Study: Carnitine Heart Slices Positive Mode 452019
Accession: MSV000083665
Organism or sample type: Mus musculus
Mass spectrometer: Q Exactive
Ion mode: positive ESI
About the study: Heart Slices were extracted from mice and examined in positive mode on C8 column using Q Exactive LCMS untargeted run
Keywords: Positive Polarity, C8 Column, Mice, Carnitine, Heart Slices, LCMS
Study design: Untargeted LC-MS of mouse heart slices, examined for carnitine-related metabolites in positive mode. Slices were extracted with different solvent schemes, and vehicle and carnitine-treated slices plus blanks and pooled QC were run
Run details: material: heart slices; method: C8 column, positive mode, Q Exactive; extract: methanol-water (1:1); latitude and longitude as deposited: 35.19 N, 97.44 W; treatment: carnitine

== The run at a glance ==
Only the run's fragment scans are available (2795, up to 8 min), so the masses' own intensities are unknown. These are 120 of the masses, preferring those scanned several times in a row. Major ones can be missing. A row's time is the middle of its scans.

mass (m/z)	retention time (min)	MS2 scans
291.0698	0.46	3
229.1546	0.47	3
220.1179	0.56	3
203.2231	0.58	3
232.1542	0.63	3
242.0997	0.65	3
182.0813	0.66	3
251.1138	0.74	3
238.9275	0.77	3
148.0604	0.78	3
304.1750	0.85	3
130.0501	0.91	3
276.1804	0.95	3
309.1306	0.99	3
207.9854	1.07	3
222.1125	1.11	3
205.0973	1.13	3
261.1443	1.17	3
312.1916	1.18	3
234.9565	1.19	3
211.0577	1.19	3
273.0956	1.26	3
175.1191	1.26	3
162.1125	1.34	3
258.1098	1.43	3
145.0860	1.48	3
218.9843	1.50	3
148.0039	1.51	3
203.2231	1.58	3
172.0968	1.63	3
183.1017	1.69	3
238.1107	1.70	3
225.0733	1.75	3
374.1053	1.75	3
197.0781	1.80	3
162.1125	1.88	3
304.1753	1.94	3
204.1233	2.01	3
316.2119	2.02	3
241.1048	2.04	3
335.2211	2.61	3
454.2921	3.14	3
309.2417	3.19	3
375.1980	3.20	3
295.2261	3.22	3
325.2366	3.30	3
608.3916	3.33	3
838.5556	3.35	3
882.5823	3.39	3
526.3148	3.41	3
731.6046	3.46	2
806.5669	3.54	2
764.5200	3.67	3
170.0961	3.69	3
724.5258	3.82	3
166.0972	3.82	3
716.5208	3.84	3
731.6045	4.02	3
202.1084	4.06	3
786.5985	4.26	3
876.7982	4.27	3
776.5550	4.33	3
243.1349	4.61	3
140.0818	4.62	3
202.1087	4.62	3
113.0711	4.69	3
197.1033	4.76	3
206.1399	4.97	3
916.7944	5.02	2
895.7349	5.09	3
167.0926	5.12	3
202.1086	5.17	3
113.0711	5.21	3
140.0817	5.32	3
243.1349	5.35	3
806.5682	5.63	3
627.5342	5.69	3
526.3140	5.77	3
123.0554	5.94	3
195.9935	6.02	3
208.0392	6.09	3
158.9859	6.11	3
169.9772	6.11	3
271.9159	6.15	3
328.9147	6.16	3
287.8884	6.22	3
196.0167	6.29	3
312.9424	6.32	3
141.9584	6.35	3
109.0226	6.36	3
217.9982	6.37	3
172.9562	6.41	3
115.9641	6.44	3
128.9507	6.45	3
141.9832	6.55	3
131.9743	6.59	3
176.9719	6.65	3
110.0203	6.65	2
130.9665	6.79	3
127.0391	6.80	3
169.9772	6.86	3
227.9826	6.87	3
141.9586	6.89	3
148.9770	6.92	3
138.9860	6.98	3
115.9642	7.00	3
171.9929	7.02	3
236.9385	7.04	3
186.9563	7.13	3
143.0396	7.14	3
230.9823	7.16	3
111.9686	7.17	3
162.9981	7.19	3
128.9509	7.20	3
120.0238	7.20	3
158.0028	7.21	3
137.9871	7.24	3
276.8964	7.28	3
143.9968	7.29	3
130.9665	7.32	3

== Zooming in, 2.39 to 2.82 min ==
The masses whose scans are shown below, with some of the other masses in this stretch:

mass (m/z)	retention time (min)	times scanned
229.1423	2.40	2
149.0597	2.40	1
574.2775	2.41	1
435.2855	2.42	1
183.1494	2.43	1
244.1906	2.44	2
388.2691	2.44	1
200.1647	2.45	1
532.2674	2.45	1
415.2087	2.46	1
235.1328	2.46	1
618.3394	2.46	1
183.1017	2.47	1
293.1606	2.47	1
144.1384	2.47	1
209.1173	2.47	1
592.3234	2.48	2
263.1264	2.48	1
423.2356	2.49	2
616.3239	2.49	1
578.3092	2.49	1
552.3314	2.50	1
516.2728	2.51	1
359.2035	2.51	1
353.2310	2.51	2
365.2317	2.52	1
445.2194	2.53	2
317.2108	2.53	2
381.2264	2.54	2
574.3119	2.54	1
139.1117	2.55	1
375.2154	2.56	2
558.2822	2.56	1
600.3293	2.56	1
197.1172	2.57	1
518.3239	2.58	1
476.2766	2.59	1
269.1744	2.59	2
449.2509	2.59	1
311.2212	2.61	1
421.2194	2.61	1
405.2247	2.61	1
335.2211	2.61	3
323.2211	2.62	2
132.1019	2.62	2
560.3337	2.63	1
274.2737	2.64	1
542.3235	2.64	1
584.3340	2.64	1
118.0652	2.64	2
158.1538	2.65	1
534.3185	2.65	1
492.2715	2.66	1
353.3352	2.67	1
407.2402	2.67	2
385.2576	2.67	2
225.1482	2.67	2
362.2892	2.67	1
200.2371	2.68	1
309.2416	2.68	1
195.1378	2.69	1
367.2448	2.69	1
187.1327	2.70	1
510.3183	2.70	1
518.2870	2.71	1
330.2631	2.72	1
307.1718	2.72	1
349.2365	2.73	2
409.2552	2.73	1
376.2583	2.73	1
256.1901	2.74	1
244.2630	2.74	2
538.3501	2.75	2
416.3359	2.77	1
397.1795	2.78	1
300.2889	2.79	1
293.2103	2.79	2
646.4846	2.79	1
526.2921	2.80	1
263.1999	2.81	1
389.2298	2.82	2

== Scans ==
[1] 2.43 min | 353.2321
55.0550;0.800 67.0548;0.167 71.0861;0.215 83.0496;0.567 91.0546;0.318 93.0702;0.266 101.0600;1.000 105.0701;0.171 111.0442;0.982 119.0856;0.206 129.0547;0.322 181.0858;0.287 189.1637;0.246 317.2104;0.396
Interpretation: Ion formula C20H33O5+; adduct and structure open. (p = 1.00).
Peak formulas, by exact mass:
55.0550 C4H7+
67.0548 C5H7+
71.0861 C5H11+
83.0496 C5H7O+
91.0546 C7H7+
93.0702 C7H9+
101.0600 C5H9O2+
105.0701 C8H9+
111.0442 C6H7O2+
119.0856 C9H11+
129.0547 C6H9O3+
181.0858 C10H13O3+
189.1637 C14H21+
317.2104 C20H29O3+ loss of 2 H2O

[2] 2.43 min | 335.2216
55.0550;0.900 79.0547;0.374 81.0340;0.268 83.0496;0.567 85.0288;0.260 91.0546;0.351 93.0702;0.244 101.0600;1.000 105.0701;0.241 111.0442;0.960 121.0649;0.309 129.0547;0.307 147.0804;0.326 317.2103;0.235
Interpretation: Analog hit: a known compound | CCC=CCC(O)C=CC1C(O)CC2OC(=CCCCC(=O)O)CC21 | [M+H]+ | delta -15.9949 | -O. (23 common, 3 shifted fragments) That gives C20H30O4 ([M+H]+). The link is tentative.
Peak formulas, by exact mass:
55.0550 C4H7+
79.0547 C6H7+
83.0496 C5H7O+
91.0546 C7H7+
93.0702 C7H9+
101.0600 C5H9O2+
105.0701 C8H9+
111.0442 C6H7O2+
121.0649 C8H9O+
129.0547 C6H9O3+
147.0804 C10H11O+

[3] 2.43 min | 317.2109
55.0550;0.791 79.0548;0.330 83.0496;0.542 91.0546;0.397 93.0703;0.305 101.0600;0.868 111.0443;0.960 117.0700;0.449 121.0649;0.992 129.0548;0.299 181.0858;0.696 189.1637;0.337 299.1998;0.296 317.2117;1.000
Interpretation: Elutes with scan 2, and together they fit one molecule, C20H30O4, as [M+H]+ there and [M+H-H2O]+ here. That would make the ion C20H29O3+.
Peak formulas, by exact mass:
55.0550 C4H7+
79.0548 C6H7+
83.0496 C5H7O+
91.0546 C7H7+
93.0703 C7H9+
101.0600 C5H9O2+
111.0443 C6H7O2+
117.0700 C9H9+
121.0649 C8H9O+
129.0548 C6H9O3+
181.0858 C10H13O3+
189.1637 C14H21+
299.1998 C20H27O2+ loss of H2O
317.2117 C20H29O3+ precursor

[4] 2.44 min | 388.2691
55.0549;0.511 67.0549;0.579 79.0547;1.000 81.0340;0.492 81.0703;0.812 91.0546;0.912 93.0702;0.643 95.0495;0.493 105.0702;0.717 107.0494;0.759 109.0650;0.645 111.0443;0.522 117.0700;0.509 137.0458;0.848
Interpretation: [M+NH4]+ of C20H34O6; a weak lead is 6-keto-PGF1a, CCCCCC(O)C=CC1C(O)CC(O)C1CC(=O)CCCCC(=O)O or something close to it. (p = 0.58).
Ranked candidates for C20H34O6 [M+NH4]+:
6-keto-PGF1a, CCCCCC(O)C=CC1C(O)CC(O)C1CC(=O)CCCCC(=O)O, p=0.47
CCCCCC=CCC(O)C=CC(O)C1CC(O)C(CCCC(=O)O)O1, p=0.05
CCCCCC(O)C=CC1C(O)CC2OC(C(O)CCCC(=O)O)CC21, p=0.03
other, p=0.45
Peak formulas, by exact mass:
55.0549 C4H7+
67.0549 C5H7+
79.0547 C6H7+
81.0340 C5H5O+
81.0703 C6H9+
91.0546 C7H7+
93.0702 C7H9+
95.0495 C6H7O+
105.0702 C8H9+
107.0494 C7H7O+
109.0650 C7H9O+
111.0443 C6H7O2+
117.0700 C9H9+

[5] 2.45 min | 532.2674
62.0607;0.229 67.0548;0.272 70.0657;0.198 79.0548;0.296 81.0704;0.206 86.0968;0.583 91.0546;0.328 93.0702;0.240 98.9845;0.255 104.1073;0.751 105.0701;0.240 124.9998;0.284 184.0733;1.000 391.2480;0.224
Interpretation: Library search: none. Tentative formulas, best first: C25H43NO9P+, score 0.67. Top candidate: [M+H]+ of C25H42NO9P. Assuming C25H43NO9P+: fragments: 391.2480 C23H35O5+, 184.0733 C5H15NO4P+, 124.9998 C2H6O4P+, 105.0701 C8H9+, 104.1073 C5H14NO+, 98.9845 H4O4P+, 93.0702 C7H9+, 91.0546 C7H7+, 86.0968 C5H12N+, 81.0704 C6H9+, 79.0548 C6H7+, 70.0657 C4H8N+, 67.0548 C5H7+, 62.0607 C2H8NO+.

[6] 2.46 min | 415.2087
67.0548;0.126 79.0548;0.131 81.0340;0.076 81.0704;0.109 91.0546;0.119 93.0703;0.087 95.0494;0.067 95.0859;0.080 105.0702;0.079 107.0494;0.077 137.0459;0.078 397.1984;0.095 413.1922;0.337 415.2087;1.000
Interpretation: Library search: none. No formula scored well. By mass alone: 107.0494 C7H7O+, 105.0702 C8H9+, 95.0859 C7H11+, 95.0494 C6H7O+, 93.0703 C7H9+, 91.0546 C7H7+, 81.0704 C6H9+, 81.0340 C5H5O+, 79.0548 C6H7+, 67.0548 C5H7+.

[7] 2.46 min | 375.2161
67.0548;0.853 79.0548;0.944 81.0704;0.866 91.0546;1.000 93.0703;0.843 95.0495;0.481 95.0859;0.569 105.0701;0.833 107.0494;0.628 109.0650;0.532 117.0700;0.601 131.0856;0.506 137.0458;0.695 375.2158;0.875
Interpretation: Ion formula C22H31O5+; adduct and structure open. (p = 0.99).
Peak formulas, by exact mass:
67.0548 C5H7+
79.0548 C6H7+
81.0704 C6H9+
91.0546 C7H7+
93.0703 C7H9+
95.0495 C6H7O+
95.0859 C7H11+
105.0701 C8H9+
107.0494 C7H7O+
109.0650 C7H9O+
117.0700 C9H9+
131.0856 C10H11+
375.2158 C22H31O5+ precursor

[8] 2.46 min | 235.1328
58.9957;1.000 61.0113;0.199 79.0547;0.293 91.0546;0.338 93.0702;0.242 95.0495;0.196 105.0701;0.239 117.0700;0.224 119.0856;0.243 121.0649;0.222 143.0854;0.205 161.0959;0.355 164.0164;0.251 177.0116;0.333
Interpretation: Ion formula C14H19O3+; adduct and structure open. (p = 0.95).
Peak formulas, by exact mass:
79.0547 C6H7+
91.0546 C7H7+
93.0702 C7H9+
95.0495 C6H7O+
105.0701 C8H9+
117.0700 C9H9+
119.0856 C9H11+
121.0649 C8H9O+
143.0854 C11H11+ loss of C3H8O3
161.0959 C11H13O+ loss of C3H6O2

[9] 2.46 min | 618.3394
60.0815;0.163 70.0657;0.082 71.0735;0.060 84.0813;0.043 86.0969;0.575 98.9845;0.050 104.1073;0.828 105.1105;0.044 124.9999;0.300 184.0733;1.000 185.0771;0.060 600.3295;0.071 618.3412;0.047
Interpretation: Likely formula C30H52NO10P ([M+H]+, ion C30H53NO10P+). (p = 0.76). Likely class: Glycerophospholipids.
Peak formulas, by exact mass:
60.0815 C3H10N+
70.0657 C4H8N+
84.0813 C5H10N+
86.0969 C5H12N+
98.9845 H4O4P+
104.1073 C5H14NO+
124.9999 C2H6O4P+
184.0733 C5H15NO4P+
600.3295 C30H51NO9P+ loss of H2O
618.3412 C30H53NO10P+ precursor

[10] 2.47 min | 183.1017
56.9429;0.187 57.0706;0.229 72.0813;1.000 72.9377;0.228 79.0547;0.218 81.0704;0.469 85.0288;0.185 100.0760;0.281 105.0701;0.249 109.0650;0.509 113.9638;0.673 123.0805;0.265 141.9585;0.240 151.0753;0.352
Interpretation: Likely formula C10H14O3 ([M+H]+, ion C10H15O3+). (p = 0.91).
Peak formulas, by exact mass:
57.0706 C4H9+
79.0547 C6H7+
81.0704 C6H9+
85.0288 C4H5O2+ loss of C6H10O
105.0701 C8H9+ loss of C2H6O3
109.0650 C7H9O+ loss of C3H6O2
123.0805 C8H11O+ loss of C2H4O2
151.0753 C9H11O2+ loss of CH4O

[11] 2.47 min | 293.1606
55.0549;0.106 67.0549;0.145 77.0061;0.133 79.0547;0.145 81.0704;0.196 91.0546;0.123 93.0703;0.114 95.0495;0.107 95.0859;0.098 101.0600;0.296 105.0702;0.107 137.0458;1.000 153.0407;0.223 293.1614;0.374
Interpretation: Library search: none. Tentative formulas, best first: C14H29O2S2+, score 0.38; C14H21N4O3+, score 0.16. By mass alone: 101.0600 C5H9O2+, 95.0859 C7H11+, 93.0703 C7H9+, 91.0546 C7H7+, 81.0704 C6H9+, 79.0547 C6H7+, 67.0549 C5H7+, 55.0549 C4H7+.

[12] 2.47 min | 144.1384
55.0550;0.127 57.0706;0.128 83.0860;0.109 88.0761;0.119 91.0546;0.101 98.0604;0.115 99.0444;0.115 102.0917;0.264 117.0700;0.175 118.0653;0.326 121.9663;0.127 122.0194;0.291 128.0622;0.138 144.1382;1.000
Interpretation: Ion formula C8H18NO+; adduct and structure open. This scan alone may not settle the call.

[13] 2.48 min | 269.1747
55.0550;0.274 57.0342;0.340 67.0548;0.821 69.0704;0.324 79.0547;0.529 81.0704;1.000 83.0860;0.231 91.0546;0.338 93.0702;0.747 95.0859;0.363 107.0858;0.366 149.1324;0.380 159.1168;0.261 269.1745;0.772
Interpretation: Ion formula C15H25O4+; adduct and structure open. (p = 1.00).
Peak formulas, by exact mass:
55.0550 C4H7+
57.0342 C3H5O+
67.0548 C5H7+
69.0704 C5H9+
79.0547 C6H7+
81.0704 C6H9+
83.0860 C6H11+
91.0546 C7H7+
93.0702 C7H9+
95.0859 C7H11+
107.0858 C8H11+
149.1324 C11H17+
159.1168 C12H15+
269.1745 C15H25O4+ precursor

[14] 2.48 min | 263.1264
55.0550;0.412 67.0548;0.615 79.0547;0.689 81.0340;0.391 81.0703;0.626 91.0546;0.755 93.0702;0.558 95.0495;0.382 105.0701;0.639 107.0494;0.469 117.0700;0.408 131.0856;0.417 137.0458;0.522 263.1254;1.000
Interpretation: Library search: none. Tentative formulas, best first: C15H19O4+, score 0.25. Neutral losses: C5H8O4 to 131.0856, C6H10O4 to 117.0700. By mass alone: 131.0856 C10H11+, 117.0700 C9H9+, 107.0494 C7H7O+, 105.0701 C8H9+, 95.0495 C6H7O+, 93.0702 C7H9+, 91.0546 C7H7+, 81.0703 C6H9+, 81.0340 C5H5O+, 79.0547 C6H7+, 67.0548 C5H7+, 55.0550 C4H7+.

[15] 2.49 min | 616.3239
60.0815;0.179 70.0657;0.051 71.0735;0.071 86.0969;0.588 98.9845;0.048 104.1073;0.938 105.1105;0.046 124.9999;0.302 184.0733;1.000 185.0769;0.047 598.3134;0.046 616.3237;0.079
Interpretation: A weak lead: LPC 22:6;O3, C30H50NO10P, [M+H]+. (p = 0.67).
Peak formulas, by exact mass:
60.0815 C3H10N+
70.0657 C4H8N+
86.0969 C5H12N+
98.9845 H4O4P+
104.1073 C5H14NO+
124.9999 C2H6O4P+
184.0733 C5H15NO4P+
598.3134 C30H49NO9P+ loss of H2O
616.3237 C30H51NO10P+ precursor

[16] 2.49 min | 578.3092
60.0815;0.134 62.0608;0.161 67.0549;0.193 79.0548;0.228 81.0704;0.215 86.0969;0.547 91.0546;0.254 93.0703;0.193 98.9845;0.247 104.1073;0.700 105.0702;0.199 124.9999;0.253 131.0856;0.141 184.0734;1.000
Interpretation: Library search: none. Tentative formulas, best first: C27H49NO10P+, score 0.34. By mass alone: 131.0856 C10H11+, 105.0702 C8H9+, 104.1073 C5H14NO+, 93.0703 C7H9+, 91.0546 C7H7+, 86.0969 C5H12N+, 81.0704 C6H9+, 79.0548 C6H7+, 67.0549 C5H7+, 62.0608 C2H8NO+, 60.0815 C3H10N+.

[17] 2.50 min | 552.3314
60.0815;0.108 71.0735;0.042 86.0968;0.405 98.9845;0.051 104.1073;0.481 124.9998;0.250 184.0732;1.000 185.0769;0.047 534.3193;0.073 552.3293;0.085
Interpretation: A weak lead: LPC 18:2;O2, C26H50NO9P, [M+H]+. (p = 0.90).
Peak formulas, by exact mass:
60.0815 C3H10N+
86.0968 C5H12N+
98.9845 H4O4P+
104.1073 C5H14NO+
124.9998 C2H6O4P+
184.0732 C5H15NO4P+
534.3193 C26H49NO8P+ loss of H2O
552.3293 C26H51NO9P+ precursor

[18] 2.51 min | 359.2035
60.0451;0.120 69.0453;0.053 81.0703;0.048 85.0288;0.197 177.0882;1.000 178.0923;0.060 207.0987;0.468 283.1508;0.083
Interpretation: Ion formula C14H27N6O5+; adduct and structure open. (p = 0.94). Likely class: Organonitrogen compounds. This scan alone may not settle the call.
Peak formulas, by exact mass:
60.0451 C2H6NO+
69.0453 C3H5N2+
81.0703 C6H9+
85.0288 C4H5O2+
207.0987 C7H15N2O5+
283.1508 C11H19N6O3+ loss of C3H8O2

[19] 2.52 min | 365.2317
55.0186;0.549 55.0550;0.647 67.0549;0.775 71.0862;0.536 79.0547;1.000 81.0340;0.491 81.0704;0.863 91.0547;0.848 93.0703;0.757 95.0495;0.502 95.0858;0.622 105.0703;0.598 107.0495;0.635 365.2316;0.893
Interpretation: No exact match. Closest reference: 4-acetyloxy-8-(3-oxo-2-pent-2-enylcyclopenten-1-yl)octanoic acid, CCC=CCC1=C(CCCCC(CCC(=O)O)OC(C)=O)CCC1=O ([M+H]+ 351.2166), shifted by +14.0157 (+CH2). 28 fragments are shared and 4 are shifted. That gives C21H32O5 ([M+H]+). The scaffold is a hypothesis.
Peak formulas, by exact mass:
55.0186 C3H3O+
55.0550 C4H7+
67.0549 C5H7+
79.0547 C6H7+
81.0704 C6H9+
91.0547 C7H7+
93.0703 C7H9+
95.0495 C6H7O+
95.0858 C7H11+
105.0703 C8H9+
107.0495 C7H7O+
365.2316 C21H33O5+ precursor

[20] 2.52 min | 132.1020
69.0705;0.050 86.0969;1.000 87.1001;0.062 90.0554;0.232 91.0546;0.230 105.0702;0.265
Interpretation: Likely formula C6H13NO2 ([M+H]+, ion C6H14NO2+). (p = 0.97). Likely class: Carboxylic acids and derivatives.
Ranked candidates for C6H13NO2 [M+H]+:
Leucine, CC(C)CC(N)C(=O)O, p=0.15
Isoleucine, CCC(C)C(N)C(=O)O, p=0.04
Norleucine, CCCCC(N)C(=O)O, p=0.04
other, p=0.77
Peak formulas, by exact mass:
69.0705 C5H9+ loss of CH5NO2
86.0969 C5H12N+ loss of CH2O2
90.0554 C3H8NO2+ loss of C3H6

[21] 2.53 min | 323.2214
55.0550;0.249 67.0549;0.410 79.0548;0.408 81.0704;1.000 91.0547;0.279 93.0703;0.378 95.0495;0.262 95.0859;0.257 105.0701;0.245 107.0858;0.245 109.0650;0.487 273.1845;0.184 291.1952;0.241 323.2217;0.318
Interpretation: Ion formula C19H31O4+; adduct and structure open. (p = 1.00).
Peak formulas, by exact mass:
55.0550 C4H7+
67.0549 C5H7+
79.0548 C6H7+
81.0704 C6H9+
91.0547 C7H7+
93.0703 C7H9+
95.0495 C6H7O+
95.0859 C7H11+
105.0701 C8H9+
107.0858 C8H11+
109.0650 C7H9O+
273.1845 C18H25O2+
291.1952 C18H27O3+ loss of CH4O
323.2217 C19H31O4+ precursor

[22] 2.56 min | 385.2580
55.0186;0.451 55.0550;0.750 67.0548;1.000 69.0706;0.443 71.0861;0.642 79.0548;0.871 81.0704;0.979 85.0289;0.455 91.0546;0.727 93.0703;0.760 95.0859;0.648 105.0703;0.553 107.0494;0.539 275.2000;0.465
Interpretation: Best ion formula, uncertain: C21H37O6+. (p = 0.83).
Peak formulas, by exact mass:
55.0186 C3H3O+
55.0550 C4H7+
67.0548 C5H7+
69.0706 C5H9+
71.0861 C5H11+
79.0548 C6H7+
81.0704 C6H9+
85.0289 C4H5O2+
91.0546 C7H7+
93.0703 C7H9+
95.0859 C7H11+
105.0703 C8H9+
107.0494 C7H7O+
275.2000 C18H27O2+

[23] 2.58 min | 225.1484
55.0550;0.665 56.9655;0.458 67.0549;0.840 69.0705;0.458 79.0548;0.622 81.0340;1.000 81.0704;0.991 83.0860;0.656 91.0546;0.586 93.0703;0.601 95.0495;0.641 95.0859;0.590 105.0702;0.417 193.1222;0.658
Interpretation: Likely formula C13H20O3 ([M+H]+, ion C13H21O3+). (p = 0.85). Likely class: Fatty Acyls.
Ranked candidates for C13H20O3 [M+H]+:
methyl 8-(furan-2-yl)octanoate, COC(=O)CCCCCCCc1ccco1, p=0.36
Methyl jasmonate, CCC=CCC1C(=O)CCC1CC(=O)OC, p=0.03
other, p=0.61
Peak formulas, by exact mass:
55.0550 C4H7+
67.0549 C5H7+
69.0705 C5H9+
79.0548 C6H7+
81.0340 C5H5O+
81.0704 C6H9+
83.0860 C6H11+
91.0546 C7H7+
93.0703 C7H9+
95.0495 C6H7O+
95.0859 C7H11+
105.0702 C8H9+
193.1222 C12H17O2+ loss of CH4O

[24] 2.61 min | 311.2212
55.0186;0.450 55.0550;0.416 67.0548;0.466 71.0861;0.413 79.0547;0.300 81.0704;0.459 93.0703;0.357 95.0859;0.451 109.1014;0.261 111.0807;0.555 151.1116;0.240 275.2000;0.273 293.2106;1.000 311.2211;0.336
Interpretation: Ion formula C18H31O4+; adduct and structure open. (p = 1.00).
Peak formulas, by exact mass:
55.0186 C3H3O+
55.0550 C4H7+
67.0548 C5H7+
71.0861 C5H11+
79.0547 C6H7+
81.0704 C6H9+
93.0703 C7H9+
95.0859 C7H11+
109.1014 C8H13+
111.0807 C7H11O+
151.1116 C10H15O+
275.2000 C18H27O2+ loss of 2 H2O
293.2106 C18H29O3+ loss of H2O
311.2211 C18H31O4+ precursor

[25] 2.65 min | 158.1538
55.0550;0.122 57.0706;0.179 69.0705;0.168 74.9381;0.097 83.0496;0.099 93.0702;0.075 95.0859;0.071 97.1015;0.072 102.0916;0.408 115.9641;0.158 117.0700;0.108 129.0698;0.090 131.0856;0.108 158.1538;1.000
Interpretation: Likely formula C9H19NO ([M+H]+, ion C9H20NO+). (p = 0.80).
Peak formulas, by exact mass:
55.0550 C4H7+
57.0706 C4H9+
69.0705 C5H9+ loss of C4H11NO
83.0496 C5H7O+
95.0859 C7H11+
97.1015 C7H13+ loss of C2H7NO
102.0916 C5H12NO+ loss of C4H8
158.1538 C9H20NO+ precursor

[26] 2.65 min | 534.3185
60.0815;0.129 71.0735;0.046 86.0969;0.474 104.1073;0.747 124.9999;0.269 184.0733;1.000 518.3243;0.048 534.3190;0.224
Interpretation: Probably PC 18:2, C26H48NO8P, as [M+H]+. (p = 0.71).
Peak formulas, by exact mass:
60.0815 C3H10N+
86.0969 C5H12N+
104.1073 C5H14NO+
124.9999 C2H6O4P+
184.0733 C5H15NO4P+
534.3190 C26H49NO8P+ precursor

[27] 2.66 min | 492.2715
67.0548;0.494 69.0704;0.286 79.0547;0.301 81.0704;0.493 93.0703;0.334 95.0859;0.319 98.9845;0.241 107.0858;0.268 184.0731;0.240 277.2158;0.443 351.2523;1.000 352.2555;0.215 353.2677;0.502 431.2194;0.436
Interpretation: Best ion formula, uncertain: C23H43NO8P+. (p = 0.78). Likely class: Glycerophospholipids.
Peak formulas, by exact mass:
67.0548 C5H7+
69.0704 C5H9+
79.0547 C6H7+
81.0704 C6H9+
93.0703 C7H9+
95.0859 C7H11+
98.9845 H4O4P+
107.0858 C8H11+
184.0731 C5H15NO4P+
277.2158 C18H29O2+
351.2523 C21H35O4+
431.2194 C21H36O7P+ loss of C2H7NO

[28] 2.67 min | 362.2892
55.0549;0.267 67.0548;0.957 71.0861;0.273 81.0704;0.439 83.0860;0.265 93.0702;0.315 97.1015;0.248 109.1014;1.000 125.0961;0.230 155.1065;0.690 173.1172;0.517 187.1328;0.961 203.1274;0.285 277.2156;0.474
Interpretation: Likely formula C19H36O5 ([M+NH4]+, ion C19H40NO5+). (p = 0.98). Likely class: Fatty Acyls.
Peak formulas, by exact mass:
55.0549 C4H7+
67.0548 C5H7+
71.0861 C5H11+
81.0704 C6H9+
83.0860 C6H11+
93.0702 C7H9+
97.1015 C7H13+
109.1014 C8H13+
125.0961 C8H13O+
155.1065 C9H15O2+
173.1172 C9H17O3+
187.1328 C10H19O3+
203.1274 C10H19O4+
277.2156 C18H29O2+

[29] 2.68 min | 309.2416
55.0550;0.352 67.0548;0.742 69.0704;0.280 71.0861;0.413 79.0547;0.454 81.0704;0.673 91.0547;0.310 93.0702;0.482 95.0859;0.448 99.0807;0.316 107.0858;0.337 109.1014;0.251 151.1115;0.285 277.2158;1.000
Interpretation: Appears at about the same time as scan 28, and together they fit one molecule, C19H36O5, as [M+NH4]+ there and [M+H-2H2O]+ here. That would make the ion C19H33O3+.
Peak formulas, by exact mass:
55.0550 C4H7+
67.0548 C5H7+
69.0704 C5H9+
71.0861 C5H11+
79.0547 C6H7+
81.0704 C6H9+
91.0547 C7H7+
93.0702 C7H9+
95.0859 C7H11+
99.0807 C6H11O+
107.0858 C8H11+
109.1014 C8H13+
151.1115 C10H15O+
277.2158 C18H29O2+ loss of CH4O

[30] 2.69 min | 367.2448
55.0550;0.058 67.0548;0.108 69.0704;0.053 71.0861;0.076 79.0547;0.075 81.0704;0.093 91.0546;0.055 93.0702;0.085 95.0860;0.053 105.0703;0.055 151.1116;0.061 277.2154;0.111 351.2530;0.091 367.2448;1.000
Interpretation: Comes out with scan 28, and together they fit one molecule, C19H36O5, as [M+NH4]+ there and [M+Na]+ here. The ion is then C19H36NaO5+.
Peak formulas, by exact mass:
55.0550 C4H7+
67.0548 C5H7+
69.0704 C5H9+
71.0861 C5H11+
79.0547 C6H7+
81.0704 C6H9+
91.0546 C7H7+
93.0702 C7H9+
95.0860 C7H11+
105.0703 C8H9+
151.1116 C10H15O+
277.2154 C16H30NaO2+ loss of C3H6O3
367.2448 C19H36NaO5+ precursor

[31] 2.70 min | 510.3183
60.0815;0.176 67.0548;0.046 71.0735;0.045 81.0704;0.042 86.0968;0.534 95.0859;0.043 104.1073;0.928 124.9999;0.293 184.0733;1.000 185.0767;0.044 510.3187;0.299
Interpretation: A weak lead: LPC 16:1;O, C24H48NO8P, [M+H]+. (p = 0.96).
Peak formulas, by exact mass:
60.0815 C3H10N+
67.0548 C5H7+
81.0704 C6H9+
86.0968 C5H12N+
95.0859 C7H11+
104.1073 C5H14NO+
124.9999 C2H6O4P+
184.0733 C5H15NO4P+
510.3187 C24H49NO8P+ precursor

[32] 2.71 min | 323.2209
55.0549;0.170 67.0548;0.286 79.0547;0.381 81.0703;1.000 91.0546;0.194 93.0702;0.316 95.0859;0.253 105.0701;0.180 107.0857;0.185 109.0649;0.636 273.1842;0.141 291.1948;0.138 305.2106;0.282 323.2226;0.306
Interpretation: Ion formula C19H31O4+; adduct and structure open. (p = 1.00).
Peak formulas, by exact mass:
55.0549 C4H7+
67.0548 C5H7+
79.0547 C6H7+
81.0703 C6H9+
91.0546 C7H7+
93.0702 C7H9+
95.0859 C7H11+
105.0701 C8H9+
107.0857 C8H11+
109.0649 C7H9O+
291.1948 C18H27O3+ loss of CH4O
305.2106 C19H29O3+ loss of H2O
323.2226 C19H31O4+ precursor

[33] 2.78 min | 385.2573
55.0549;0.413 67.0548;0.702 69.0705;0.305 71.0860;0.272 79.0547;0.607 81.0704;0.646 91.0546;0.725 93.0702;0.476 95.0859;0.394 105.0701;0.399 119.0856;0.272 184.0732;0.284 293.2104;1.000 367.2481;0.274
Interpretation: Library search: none. No formula scored well. Neutral losses: H2O to 367.2481. By mass alone: 119.0856 C9H11+, 105.0701 C8H9+, 95.0859 C7H11+, 93.0702 C7H9+, 91.0546 C7H7+, 81.0704 C6H9+, 79.0547 C6H7+, 71.0860 C5H11+, 69.0705 C5H9+, 67.0548 C5H7+, 55.0549 C4H7+.

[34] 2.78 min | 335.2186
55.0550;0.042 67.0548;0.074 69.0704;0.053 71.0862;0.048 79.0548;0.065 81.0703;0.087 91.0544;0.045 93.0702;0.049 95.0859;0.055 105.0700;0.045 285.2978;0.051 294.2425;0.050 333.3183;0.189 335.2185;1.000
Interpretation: Likely formula C18H32O4 ([M+Na]+, ion C18H32NaO4+). (p = 0.93).
Peak formulas, by exact mass:
55.0550 C4H7+
67.0548 C5H7+
69.0704 C5H9+
71.0862 C5H11+
79.0548 C6H7+
81.0703 C6H9+
91.0544 C7H7+
93.0702 C7H9+
95.0859 C7H11+
105.0700 C8H9+
335.2185 C18H32NaO4+ precursor

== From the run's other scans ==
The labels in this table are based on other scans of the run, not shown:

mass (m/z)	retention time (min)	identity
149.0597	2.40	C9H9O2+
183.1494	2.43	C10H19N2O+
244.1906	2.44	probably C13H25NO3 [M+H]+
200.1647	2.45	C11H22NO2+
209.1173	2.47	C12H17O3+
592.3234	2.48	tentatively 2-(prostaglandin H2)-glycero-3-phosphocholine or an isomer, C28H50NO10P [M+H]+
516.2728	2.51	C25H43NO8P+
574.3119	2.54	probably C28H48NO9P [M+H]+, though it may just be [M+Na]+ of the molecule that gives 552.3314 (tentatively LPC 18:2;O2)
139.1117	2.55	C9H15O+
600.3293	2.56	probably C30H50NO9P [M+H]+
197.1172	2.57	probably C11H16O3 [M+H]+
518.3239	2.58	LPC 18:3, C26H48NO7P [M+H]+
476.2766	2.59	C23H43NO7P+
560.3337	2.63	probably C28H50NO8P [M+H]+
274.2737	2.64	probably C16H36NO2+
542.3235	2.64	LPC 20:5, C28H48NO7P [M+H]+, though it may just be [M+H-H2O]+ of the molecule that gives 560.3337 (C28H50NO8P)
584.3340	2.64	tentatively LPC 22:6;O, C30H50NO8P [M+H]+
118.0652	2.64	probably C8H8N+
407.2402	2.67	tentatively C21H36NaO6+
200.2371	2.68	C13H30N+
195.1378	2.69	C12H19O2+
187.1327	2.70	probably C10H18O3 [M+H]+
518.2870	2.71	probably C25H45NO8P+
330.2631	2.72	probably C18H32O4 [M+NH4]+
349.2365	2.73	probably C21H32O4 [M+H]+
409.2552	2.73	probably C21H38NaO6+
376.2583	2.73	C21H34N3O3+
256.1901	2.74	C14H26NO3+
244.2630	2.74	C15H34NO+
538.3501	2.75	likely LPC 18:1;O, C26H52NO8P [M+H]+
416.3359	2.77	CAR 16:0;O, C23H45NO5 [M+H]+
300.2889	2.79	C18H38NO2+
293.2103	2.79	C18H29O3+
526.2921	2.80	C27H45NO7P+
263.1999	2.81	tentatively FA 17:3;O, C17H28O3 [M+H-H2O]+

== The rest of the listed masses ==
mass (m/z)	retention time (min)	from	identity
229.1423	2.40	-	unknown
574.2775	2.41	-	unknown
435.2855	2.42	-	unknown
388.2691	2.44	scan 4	tentatively 6-keto-PGF1a or an isomer, C20H34O6 [M+NH4]+
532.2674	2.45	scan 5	unknown
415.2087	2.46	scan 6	unknown
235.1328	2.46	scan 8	C14H19O3+
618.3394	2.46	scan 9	probably C30H52NO10P [M+H]+
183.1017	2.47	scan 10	probably C10H14O3 [M+H]+
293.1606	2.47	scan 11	unknown
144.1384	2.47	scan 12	probably C8H18NO+
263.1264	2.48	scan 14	unknown
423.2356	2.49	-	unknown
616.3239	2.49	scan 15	tentatively LPC 22:6;O3, C30H50NO10P [M+H]+
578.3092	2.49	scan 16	unknown
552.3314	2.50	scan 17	tentatively LPC 18:2;O2, C26H50NO9P [M+H]+
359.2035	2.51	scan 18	probably C14H27N6O5+
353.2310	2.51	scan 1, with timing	probably [M+H-H2O]+ of the molecule that gives 388.2691 (tentatively 6-keto-PGF1a or an isomer)
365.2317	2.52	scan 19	probably C21H32O5 [M+H]+
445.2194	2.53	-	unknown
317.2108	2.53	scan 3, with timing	probably [M+H-H2O]+ of the molecule that gives 335.2211 (C20H30O4)
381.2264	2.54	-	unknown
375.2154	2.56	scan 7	C22H31O5+
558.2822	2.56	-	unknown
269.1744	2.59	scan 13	C15H25O4+
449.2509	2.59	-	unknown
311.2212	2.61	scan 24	C18H31O4+
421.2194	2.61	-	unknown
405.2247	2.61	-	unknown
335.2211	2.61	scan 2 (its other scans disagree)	probably C20H30O4 [M+H]+
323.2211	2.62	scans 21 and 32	C19H31O4+
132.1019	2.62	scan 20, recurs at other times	probably C6H13NO2 [M+H]+ (perhaps background, or a peak's tail)
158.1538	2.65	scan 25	probably C9H19NO [M+H]+
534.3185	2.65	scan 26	likely PC 18:2, C26H48NO8P [M+H]+
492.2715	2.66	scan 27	tentatively C23H43NO8P+
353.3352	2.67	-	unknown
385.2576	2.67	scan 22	tentatively C21H37O6+
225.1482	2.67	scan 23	probably C13H20O3 [M+H]+
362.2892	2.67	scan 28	probably C19H36O5 [M+NH4]+
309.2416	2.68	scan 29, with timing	probably [M+H-2H2O]+ of the molecule that gives 362.2892 (C19H36O5)
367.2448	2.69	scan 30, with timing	probably [M+Na]+ of the molecule that gives 362.2892 (C19H36O5)
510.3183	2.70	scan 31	tentatively LPC 16:1;O, C24H48NO8P [M+H]+
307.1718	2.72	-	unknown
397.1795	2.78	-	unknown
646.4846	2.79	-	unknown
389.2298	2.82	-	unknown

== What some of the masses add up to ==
- At 2.44 min, 2 masses probably come from one molecule, tentatively 6-keto-PGF1a or an isomer (C20H34O6): 388.2691 [M+NH4]+ and 353.2310 [M+H-H2O]+.
- At 2.61 min, 2 masses probably come from one molecule, C20H30O4: 335.2211 [M+H]+ and 317.2108 [M+H-H2O]+.
- At 2.67 min, 3 masses probably come from one molecule, C19H36O5: 362.2892 [M+NH4]+, 367.2448 [M+Na]+ and 309.2416 [M+H-2H2O]+.